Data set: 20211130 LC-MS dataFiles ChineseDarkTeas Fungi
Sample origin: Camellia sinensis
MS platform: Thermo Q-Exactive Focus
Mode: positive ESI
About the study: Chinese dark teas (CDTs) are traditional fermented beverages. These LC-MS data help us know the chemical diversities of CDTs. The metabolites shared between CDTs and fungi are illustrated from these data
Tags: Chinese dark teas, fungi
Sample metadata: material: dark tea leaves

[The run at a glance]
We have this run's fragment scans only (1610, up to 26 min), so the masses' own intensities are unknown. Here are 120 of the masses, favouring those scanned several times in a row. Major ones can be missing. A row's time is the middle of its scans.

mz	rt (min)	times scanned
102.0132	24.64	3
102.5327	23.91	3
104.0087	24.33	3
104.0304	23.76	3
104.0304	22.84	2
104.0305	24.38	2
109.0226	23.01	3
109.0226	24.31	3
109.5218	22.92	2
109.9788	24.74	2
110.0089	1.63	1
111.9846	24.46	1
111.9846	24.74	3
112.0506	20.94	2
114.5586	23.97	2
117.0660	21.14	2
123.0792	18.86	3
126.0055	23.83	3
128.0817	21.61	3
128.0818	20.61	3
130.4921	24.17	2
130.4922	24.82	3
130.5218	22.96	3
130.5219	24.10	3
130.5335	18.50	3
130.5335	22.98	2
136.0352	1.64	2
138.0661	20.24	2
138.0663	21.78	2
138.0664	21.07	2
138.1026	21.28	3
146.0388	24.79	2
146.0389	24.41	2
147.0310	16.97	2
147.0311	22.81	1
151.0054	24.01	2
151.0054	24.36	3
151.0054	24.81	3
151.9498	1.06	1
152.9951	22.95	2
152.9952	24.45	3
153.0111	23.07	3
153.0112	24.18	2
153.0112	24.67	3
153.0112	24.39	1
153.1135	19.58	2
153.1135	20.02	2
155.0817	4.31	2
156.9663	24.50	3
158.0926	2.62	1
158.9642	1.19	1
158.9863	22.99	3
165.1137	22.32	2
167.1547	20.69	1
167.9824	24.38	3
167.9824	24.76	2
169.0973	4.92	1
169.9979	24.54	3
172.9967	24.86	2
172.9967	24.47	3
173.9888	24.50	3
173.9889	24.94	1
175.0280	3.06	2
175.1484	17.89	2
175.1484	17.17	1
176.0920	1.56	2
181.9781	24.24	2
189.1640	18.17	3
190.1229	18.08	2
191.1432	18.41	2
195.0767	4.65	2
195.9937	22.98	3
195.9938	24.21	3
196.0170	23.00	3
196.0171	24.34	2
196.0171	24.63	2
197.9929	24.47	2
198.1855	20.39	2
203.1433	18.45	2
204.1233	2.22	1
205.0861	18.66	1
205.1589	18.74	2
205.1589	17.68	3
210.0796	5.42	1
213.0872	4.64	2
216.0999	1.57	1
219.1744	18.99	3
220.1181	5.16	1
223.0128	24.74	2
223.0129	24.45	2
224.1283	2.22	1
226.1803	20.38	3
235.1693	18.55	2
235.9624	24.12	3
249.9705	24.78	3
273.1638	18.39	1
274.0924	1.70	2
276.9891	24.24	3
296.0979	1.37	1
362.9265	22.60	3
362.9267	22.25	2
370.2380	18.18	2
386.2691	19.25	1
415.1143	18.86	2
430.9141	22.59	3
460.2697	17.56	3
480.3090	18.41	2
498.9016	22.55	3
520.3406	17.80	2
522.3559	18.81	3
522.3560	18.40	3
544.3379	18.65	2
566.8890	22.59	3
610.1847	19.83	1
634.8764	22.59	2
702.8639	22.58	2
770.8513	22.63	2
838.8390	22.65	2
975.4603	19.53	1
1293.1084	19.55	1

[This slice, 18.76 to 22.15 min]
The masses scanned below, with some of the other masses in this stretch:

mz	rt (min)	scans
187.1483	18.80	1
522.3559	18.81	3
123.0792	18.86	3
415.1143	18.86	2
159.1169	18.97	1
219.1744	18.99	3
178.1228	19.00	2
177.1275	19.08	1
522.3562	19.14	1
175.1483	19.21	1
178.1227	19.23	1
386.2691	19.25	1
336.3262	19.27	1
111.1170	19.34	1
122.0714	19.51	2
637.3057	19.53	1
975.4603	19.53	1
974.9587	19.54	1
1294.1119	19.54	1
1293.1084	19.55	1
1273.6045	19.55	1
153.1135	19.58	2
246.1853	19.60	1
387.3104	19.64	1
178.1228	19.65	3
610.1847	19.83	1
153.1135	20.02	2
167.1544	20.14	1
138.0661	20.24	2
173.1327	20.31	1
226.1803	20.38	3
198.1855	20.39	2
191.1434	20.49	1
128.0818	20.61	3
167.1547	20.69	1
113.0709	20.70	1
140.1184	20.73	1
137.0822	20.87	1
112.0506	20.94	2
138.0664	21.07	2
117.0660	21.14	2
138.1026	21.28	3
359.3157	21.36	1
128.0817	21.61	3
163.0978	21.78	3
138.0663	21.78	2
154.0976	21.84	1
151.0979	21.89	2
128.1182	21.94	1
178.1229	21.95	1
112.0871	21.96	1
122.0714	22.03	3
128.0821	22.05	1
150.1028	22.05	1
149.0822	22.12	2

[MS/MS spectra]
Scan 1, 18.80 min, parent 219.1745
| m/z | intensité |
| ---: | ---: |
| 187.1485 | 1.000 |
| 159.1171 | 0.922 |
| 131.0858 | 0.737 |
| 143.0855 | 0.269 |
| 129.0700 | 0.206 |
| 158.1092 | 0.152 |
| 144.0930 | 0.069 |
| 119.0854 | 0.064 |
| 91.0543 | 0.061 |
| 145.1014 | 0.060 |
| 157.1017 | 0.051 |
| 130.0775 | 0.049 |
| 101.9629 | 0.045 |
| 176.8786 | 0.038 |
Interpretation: The ion is C15H23O+. (p = 1.00).
Peak assignments: 91.0543: C7H7+; 119.0854: C9H11+; 131.0858: C10H11+ (loss of C5H12O); 145.1014: C11H13+ (loss of C4H10O); 157.1017: C12H13+; 158.1092: C12H14+•; 159.1171: C12H15+ (loss of C3H8O); 187.1485: C14H19+ (loss of CH4O)

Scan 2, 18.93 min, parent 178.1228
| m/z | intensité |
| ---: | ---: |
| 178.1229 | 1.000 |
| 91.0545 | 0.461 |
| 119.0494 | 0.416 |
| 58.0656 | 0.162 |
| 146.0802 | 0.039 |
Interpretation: C11H16NO+; most likely C11H15NO as [M+H]+. No structure assigned. (p = 0.93).
Peak assignments: 58.0656: C3H8N+; 91.0545: C7H7+ (loss of C4H9NO); 119.0494: C8H7O+ (loss of C3H9N); 178.1229: C11H16NO+ (precursor)

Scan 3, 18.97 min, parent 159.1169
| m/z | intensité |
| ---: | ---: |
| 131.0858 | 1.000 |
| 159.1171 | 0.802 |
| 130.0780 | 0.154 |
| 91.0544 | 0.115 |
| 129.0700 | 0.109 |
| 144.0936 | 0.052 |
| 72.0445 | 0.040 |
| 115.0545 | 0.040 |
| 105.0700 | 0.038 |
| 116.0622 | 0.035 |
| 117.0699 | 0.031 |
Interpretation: The ion is C12H15+. (p = 0.99).
Peak assignments: 91.0544: C7H7+ (loss of C5H8); 129.0700: C10H9+ (loss of C2H6); 130.0780: C10H10+•; 131.0858: C10H11+ (loss of C2H4); 159.1171: C12H15+ (precursor)

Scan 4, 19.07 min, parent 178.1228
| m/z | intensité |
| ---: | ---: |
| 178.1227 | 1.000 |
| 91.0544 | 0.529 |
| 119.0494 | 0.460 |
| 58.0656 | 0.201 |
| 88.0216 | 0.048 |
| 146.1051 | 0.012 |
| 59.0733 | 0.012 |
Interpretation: The ion is C11H16NO+. (p = 1.00).
Peak assignments: 58.0656: C3H8N+; 91.0544: C7H7+ (loss of C4H9NO); 119.0494: C8H7O+ (loss of C3H9N); 178.1227: C11H16NO+ (precursor)
Ranked candidates for C11H16NO [M]+: trimethyl(phenacyl)azanium, C[N+](C)(C)CC(=O)c1ccccc1 45%; (4-formylphenyl)methyl-trimethylazanium, C[N+](C)(C)Cc1ccc(C=O)cc1 7%; trimethyl-(2-oxo-1-phenylethyl)azanium, C[N+](C)(C)C(C=O)c1ccccc1 4%; something else 44%

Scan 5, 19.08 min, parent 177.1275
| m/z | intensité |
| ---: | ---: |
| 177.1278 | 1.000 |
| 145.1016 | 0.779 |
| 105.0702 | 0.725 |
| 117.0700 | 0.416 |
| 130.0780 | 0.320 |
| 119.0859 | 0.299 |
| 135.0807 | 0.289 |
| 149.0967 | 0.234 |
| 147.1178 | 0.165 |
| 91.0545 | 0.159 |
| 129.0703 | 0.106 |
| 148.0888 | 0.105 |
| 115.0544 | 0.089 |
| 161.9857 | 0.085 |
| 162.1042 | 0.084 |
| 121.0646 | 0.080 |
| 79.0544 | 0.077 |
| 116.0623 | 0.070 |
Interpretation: The ion is C12H17O+. (p = 1.00).
Peak assignments: 79.0544: C6H7+ (loss of C6H10O); 91.0545: C7H7+ (loss of C5H10O); 105.0702: C8H9+ (loss of C4H8O); 115.0544: C9H7+; 117.0700: C9H9+ (loss of C3H8O); 119.0859: C9H11+ (loss of C3H6O); 121.0646: C8H9O+ (loss of C4H8); 129.0703: C10H9+; 130.0780: C10H10+•; 135.0807: C9H11O+ (loss of C3H6); 145.1016: C11H13+ (loss of CH4O); 147.1178: C11H15+ (loss of CH2O); 148.0888: C10H12O+•; 149.0967: C10H13O+ (loss of C2H4); 162.1042: C11H14O+•; 177.1278: C12H17O+ (precursor)

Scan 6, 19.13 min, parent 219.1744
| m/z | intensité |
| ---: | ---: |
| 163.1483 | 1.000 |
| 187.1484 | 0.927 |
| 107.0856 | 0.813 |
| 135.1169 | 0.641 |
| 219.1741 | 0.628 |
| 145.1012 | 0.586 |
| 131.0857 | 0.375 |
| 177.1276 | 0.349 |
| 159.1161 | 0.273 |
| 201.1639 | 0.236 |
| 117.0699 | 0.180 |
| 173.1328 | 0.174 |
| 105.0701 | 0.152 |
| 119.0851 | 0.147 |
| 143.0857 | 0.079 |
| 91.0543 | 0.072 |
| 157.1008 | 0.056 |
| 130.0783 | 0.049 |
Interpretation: The ion is C15H23O+. (p = 1.00).
Peak assignments: 91.0543: C7H7+; 105.0701: C8H9+; 107.0856: C8H11+; 117.0699: C9H9+; 119.0851: C9H11+; 131.0857: C10H11+ (loss of C5H12O); 135.1169: C10H15+ (loss of C5H8O); 145.1012: C11H13+ (loss of C4H10O); 157.1008: C12H13+; 163.1483: C12H19+ (loss of C3H4O); 173.1328: C13H17+ (loss of C2H6O); 177.1276: C12H17O+ (loss of C3H6); 187.1484: C14H19+ (loss of CH4O); 201.1639: C15H21+ (loss of H2O); 219.1741: C15H23O+ (precursor)

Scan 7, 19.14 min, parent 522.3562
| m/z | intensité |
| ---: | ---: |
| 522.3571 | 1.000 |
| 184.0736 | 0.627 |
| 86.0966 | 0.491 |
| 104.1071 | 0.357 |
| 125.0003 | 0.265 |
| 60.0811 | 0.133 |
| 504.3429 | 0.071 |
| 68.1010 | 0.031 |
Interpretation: Fragments are those of a lysophosphatidylcholine. Mass fits LPC 18:1, C26H52NO7P, as [M+H]+. Double-bond position and branching are not determined.
Peak assignments: 60.0811: C3H10N+; 86.0966: C5H12N+; 104.1071: C5H14NO+; 125.0003: C2H6O4P+; 184.0736: C5H15NO4P+; 522.3571: C26H53NO7P+ (precursor)

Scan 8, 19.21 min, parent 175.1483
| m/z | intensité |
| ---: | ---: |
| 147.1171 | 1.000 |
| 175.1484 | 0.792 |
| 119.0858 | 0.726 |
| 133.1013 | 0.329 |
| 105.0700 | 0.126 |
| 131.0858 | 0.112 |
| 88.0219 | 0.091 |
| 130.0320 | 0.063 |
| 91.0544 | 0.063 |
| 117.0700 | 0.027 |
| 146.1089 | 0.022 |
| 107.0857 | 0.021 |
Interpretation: The ion is C13H19+. (p = 1.00).
Peak assignments: 91.0544: C7H7+ (loss of C6H12); 105.0700: C8H9+ (loss of C5H10); 119.0858: C9H11+ (loss of C4H8); 131.0858: C10H11+ (loss of C3H8); 133.1013: C10H13+ (loss of C3H6); 147.1171: C11H15+ (loss of C2H4); 175.1484: C13H19+ (precursor)

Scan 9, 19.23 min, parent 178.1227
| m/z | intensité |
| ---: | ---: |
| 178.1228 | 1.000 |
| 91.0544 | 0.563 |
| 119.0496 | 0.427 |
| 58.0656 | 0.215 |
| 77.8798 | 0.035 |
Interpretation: C11H16NO+; most likely C11H15NO as [M+H]+. No structure assigned. (p = 0.93).
Peak assignments: 58.0656: C3H8N+; 91.0544: C7H7+ (loss of C4H9NO); 119.0496: C8H7O+ (loss of C3H9N); 178.1228: C11H16NO+ (precursor)

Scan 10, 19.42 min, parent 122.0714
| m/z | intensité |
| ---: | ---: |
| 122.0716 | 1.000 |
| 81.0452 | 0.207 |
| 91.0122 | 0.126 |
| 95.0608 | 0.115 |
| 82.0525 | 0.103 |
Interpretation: The ion is C6H8N3+. (p = 1.00).
Peak assignments: 81.0452: C4H5N2+ (loss of C2H3N); 95.0608: C5H7N2+ (loss of HCN); 122.0716: C6H8N3+ (precursor)

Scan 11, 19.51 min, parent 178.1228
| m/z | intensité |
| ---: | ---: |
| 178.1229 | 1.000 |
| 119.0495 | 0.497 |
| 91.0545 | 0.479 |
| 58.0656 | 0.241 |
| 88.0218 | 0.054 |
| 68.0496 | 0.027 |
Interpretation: The ion is C11H16NO+. (p = 1.00). Class: Benzene and substituted derivatives.
Peak assignments: 58.0656: C3H8N+; 68.0496: C4H6N+; 91.0545: C7H7+ (loss of C4H9NO); 119.0495: C8H7O+ (loss of C3H9N); 178.1229: C11H16NO+ (precursor)
Ranked candidates for C11H16NO [M]+: (3-formylphenyl)methyl-trimethylazanium, C[N+](C)(C)Cc1cccc(C=O)c1 34%; (2-formylphenyl)methyl-trimethylazanium, C[N+](C)(C)Cc1ccccc1C=O 27%; trimethyl(phenacyl)azanium, C[N+](C)(C)CC(=O)c1ccccc1 16%; (4-formylphenyl)methyl-trimethylazanium, C[N+](C)(C)Cc1ccc(C=O)cc1 4%; something else 19%

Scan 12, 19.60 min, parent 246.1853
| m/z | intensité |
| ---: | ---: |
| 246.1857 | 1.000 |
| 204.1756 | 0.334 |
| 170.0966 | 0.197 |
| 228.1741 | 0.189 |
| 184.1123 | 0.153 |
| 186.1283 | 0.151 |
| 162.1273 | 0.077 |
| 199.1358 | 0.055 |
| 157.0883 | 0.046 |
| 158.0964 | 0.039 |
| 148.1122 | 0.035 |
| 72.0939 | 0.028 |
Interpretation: C16H24NO+; most likely C16H23NO as [M+H]+. No structure assigned. (p = 0.75).
Peak assignments: 148.1122: C10H14N+ (loss of C6H10O); 157.0883: C11H11N+•; 158.0964: C11H12N+ (loss of C5H12O); 162.1273: C11H16N+ (loss of C5H8O); 184.1123: C13H14N+; 186.1283: C13H16N+ (loss of C3H8O); 199.1358: C14H17N+•; 204.1756: C14H22N+ (loss of C2H2O); 246.1857: C16H24NO+ (precursor)

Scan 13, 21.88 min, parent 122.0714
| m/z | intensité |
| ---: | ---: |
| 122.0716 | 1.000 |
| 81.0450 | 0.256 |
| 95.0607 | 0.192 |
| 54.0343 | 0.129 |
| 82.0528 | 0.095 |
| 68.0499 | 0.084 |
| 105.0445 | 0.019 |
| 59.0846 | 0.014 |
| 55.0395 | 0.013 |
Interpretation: The ion is C6H8N3+. (p = 1.00).
Peak assignments: 54.0343: C3H4N+ (loss of C3H4N2); 68.0499: C4H6N+ (loss of C2H2N2); 81.0450: C4H5N2+ (loss of C2H3N); 95.0607: C5H7N2+ (loss of HCN); 105.0445: C6H5N2+ (loss of NH3); 122.0716: C6H8N3+ (precursor)

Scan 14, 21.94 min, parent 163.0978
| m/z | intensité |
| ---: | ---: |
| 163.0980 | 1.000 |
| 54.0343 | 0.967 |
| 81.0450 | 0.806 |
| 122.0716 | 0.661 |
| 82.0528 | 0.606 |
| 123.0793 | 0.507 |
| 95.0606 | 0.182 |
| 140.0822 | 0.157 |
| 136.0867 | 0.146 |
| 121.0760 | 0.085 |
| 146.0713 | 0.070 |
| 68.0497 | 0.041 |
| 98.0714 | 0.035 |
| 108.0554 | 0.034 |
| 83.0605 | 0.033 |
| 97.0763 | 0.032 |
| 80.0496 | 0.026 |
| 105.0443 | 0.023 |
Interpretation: The ion is C8H11N4+. (p = 1.00).
Peak assignments: 54.0343: C3H4N+; 68.0497: C4H6N+ (loss of C4H5N3); 81.0450: C4H5N2+ (loss of C4H6N2); 95.0606: C5H7N2+ (loss of C3H4N2); 121.0760: C7H9N2+ (loss of CH2N2); 122.0716: C6H8N3+ (loss of C2H3N); 123.0793: C6H9N3+•; 136.0867: C7H10N3+ (loss of HCN); 146.0713: C8H8N3+ (loss of NH3); 163.0980: C8H11N4+ (precursor)

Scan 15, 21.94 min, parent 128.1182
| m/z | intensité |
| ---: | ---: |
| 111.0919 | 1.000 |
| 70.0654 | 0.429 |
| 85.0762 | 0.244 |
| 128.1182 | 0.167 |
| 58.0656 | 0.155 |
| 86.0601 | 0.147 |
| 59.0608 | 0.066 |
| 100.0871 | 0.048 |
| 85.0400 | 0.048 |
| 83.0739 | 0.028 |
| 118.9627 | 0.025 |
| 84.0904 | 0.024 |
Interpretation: The ion is C6H14N3+. (p = 1.00).
Peak assignments: 58.0656: C3H8N+ (loss of C3H6N2); 59.0608: C2H7N2+ (loss of C4H7N); 70.0654: C4H8N+ (loss of C2H6N2); 85.0762: C4H9N2+ (loss of C2H5N); 100.0871: C4H10N3+ (loss of C2H4); 111.0919: C6H11N2+ (loss of NH3); 128.1182: C6H14N3+ (precursor)
Ranked candidates for C6H13N3 [M+H]+: (2-methyl-1,4,5,6-tetrahydropyrimidin-6-yl)methanamine, CC1=NCCC(CN)N1 12%; 3-(3-aminopropylamino)propanenitrile, N#CCCNCCCN 6%; something else 82%

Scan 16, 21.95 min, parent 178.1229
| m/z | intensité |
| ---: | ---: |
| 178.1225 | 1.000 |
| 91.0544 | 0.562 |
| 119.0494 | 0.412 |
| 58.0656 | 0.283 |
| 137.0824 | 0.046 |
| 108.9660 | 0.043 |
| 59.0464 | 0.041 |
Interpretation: The ion is C11H16NO+. (p = 1.00).
Peak assignments: 58.0656: C3H8N+; 91.0544: C7H7+ (loss of C4H9NO); 119.0494: C8H7O+ (loss of C3H9N); 178.1225: C11H16NO+ (precursor)
Ranked candidates for C11H16NO [M]+: (3-formylphenyl)methyl-trimethylazanium, C[N+](C)(C)Cc1cccc(C=O)c1 34%; (2-formylphenyl)methyl-trimethylazanium, C[N+](C)(C)Cc1ccccc1C=O 27%; trimethyl(phenacyl)azanium, C[N+](C)(C)CC(=O)c1ccccc1 16%; (4-formylphenyl)methyl-trimethylazanium, C[N+](C)(C)Cc1ccc(C=O)cc1 4%; something else 19%

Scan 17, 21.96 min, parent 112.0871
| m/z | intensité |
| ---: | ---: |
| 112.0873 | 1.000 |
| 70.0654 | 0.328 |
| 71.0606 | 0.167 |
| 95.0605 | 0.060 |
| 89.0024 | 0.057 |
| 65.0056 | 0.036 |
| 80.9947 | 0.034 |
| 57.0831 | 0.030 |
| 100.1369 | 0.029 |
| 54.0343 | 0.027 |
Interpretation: The ion is C5H10N3+. (p = 0.99).
Peak assignments: 54.0343: C3H4N+ (loss of C2H6N2); 70.0654: C4H8N+ (loss of CH2N2); 71.0606: C3H7N2+ (loss of C2H3N); 95.0605: C5H7N2+ (loss of NH3); 112.0873: C5H10N3+ (precursor)

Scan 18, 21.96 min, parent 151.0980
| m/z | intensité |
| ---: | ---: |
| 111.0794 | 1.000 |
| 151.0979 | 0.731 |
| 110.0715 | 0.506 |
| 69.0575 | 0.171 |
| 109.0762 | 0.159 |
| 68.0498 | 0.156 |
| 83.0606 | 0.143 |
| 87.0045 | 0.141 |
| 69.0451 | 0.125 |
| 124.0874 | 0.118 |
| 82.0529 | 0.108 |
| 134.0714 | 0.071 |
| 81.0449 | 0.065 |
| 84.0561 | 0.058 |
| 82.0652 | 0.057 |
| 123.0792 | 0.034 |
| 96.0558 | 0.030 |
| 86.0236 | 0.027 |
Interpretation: The ion is C7H11N4+. (p = 0.99).
Peak assignments: 68.0498: C4H6N+ (loss of C3H5N3); 69.0451: C3H5N2+ (loss of C4H6N2); 81.0449: C4H5N2+ (loss of C3H6N2); 82.0652: C5H8N+ (loss of C2H3N3); 83.0606: C4H7N2+ (loss of C3H4N2); 84.0561: C3H6N3+ (loss of C4H5N); 109.0762: C6H9N2+ (loss of CH2N2); 110.0715: C5H8N3+ (loss of C2H3N); 124.0874: C6H10N3+ (loss of HCN); 134.0714: C7H8N3+ (loss of NH3); 151.0979: C7H11N4+ (precursor)

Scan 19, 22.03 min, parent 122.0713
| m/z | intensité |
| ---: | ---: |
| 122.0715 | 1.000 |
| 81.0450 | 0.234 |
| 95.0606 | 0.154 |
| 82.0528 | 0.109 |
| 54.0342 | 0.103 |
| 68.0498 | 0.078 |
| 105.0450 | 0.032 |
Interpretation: The ion is C6H8N3+. (p = 1.00).
Peak assignments: 54.0342: C3H4N+ (loss of C3H4N2); 68.0498: C4H6N+ (loss of C2H2N2); 81.0450: C4H5N2+ (loss of C2H3N); 95.0606: C5H7N2+ (loss of HCN); 105.0450: C6H5N2+ (loss of NH3); 122.0715: C6H8N3+ (precursor)

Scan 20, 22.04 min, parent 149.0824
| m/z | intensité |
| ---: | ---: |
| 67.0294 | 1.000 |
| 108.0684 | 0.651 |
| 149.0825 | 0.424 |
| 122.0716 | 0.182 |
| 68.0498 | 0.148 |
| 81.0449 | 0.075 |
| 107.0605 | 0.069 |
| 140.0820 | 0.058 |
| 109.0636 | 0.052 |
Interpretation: The ion is C7H9N4+. (p = 1.00).
Peak assignments: 67.0294: C3H3N2+ (loss of C4H6N2); 68.0498: C4H6N+ (loss of C3H3N3); 81.0449: C4H5N2+ (loss of C3H4N2); 107.0605: C6H7N2+ (loss of CH2N2); 108.0684: C6H8N2+•; 122.0716: C6H8N3+ (loss of HCN); 149.0825: C7H9N4+ (precursor)

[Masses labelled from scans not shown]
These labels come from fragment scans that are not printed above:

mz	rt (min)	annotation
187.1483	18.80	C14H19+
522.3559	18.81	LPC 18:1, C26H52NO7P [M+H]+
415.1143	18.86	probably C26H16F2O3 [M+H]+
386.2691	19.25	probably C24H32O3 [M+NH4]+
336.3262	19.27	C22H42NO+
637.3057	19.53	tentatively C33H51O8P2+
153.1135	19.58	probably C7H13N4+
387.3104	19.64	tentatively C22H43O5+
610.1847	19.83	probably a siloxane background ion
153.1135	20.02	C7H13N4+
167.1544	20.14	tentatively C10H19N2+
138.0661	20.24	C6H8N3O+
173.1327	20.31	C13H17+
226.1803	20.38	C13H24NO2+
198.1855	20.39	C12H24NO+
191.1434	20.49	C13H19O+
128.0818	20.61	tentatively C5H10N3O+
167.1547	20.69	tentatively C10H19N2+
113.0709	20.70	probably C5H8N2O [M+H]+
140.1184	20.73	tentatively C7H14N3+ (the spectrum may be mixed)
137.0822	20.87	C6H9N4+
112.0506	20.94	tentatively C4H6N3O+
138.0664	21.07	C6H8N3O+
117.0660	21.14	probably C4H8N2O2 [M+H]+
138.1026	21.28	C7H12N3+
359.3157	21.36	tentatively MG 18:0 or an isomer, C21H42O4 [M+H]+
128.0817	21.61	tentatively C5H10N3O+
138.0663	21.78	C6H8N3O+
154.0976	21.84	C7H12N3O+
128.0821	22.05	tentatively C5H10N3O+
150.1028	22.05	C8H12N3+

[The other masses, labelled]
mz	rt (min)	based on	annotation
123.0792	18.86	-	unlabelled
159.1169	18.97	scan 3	C12H15+
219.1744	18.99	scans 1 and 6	C15H23O+
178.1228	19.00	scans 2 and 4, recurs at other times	probably C11H15NO [M+H]+ (perhaps background, or a peak's tail)
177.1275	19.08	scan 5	C12H17O+
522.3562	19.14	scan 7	LPC 18:1, C26H52NO7P [M+H]+
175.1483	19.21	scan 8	C13H19+
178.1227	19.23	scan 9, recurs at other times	probably C11H15NO [M+H]+ (perhaps background, or a peak's tail)
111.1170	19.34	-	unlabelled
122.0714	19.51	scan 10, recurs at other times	C6H8N3+ (perhaps background, or a peak's tail)
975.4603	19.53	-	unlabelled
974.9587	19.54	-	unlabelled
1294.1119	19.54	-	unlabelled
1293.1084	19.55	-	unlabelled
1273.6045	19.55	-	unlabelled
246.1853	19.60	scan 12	probably C16H23NO [M+H]+
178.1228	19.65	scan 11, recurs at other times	C11H16NO+ (perhaps background, or a peak's tail)
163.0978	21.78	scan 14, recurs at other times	C8H11N4+ (perhaps background, or a peak's tail)
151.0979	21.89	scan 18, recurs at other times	C7H11N4+ (perhaps background, or a peak's tail)
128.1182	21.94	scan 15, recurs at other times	C6H14N3+ (perhaps background, or a peak's tail)
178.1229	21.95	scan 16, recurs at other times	C11H16NO+ (perhaps background, or a peak's tail)
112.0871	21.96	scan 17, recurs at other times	C5H10N3+ (perhaps background, or a peak's tail)
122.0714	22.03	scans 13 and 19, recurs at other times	C6H8N3+ (perhaps background, or a peak's tail)
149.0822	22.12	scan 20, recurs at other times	C7H9N4+ (perhaps background, or a peak's tail)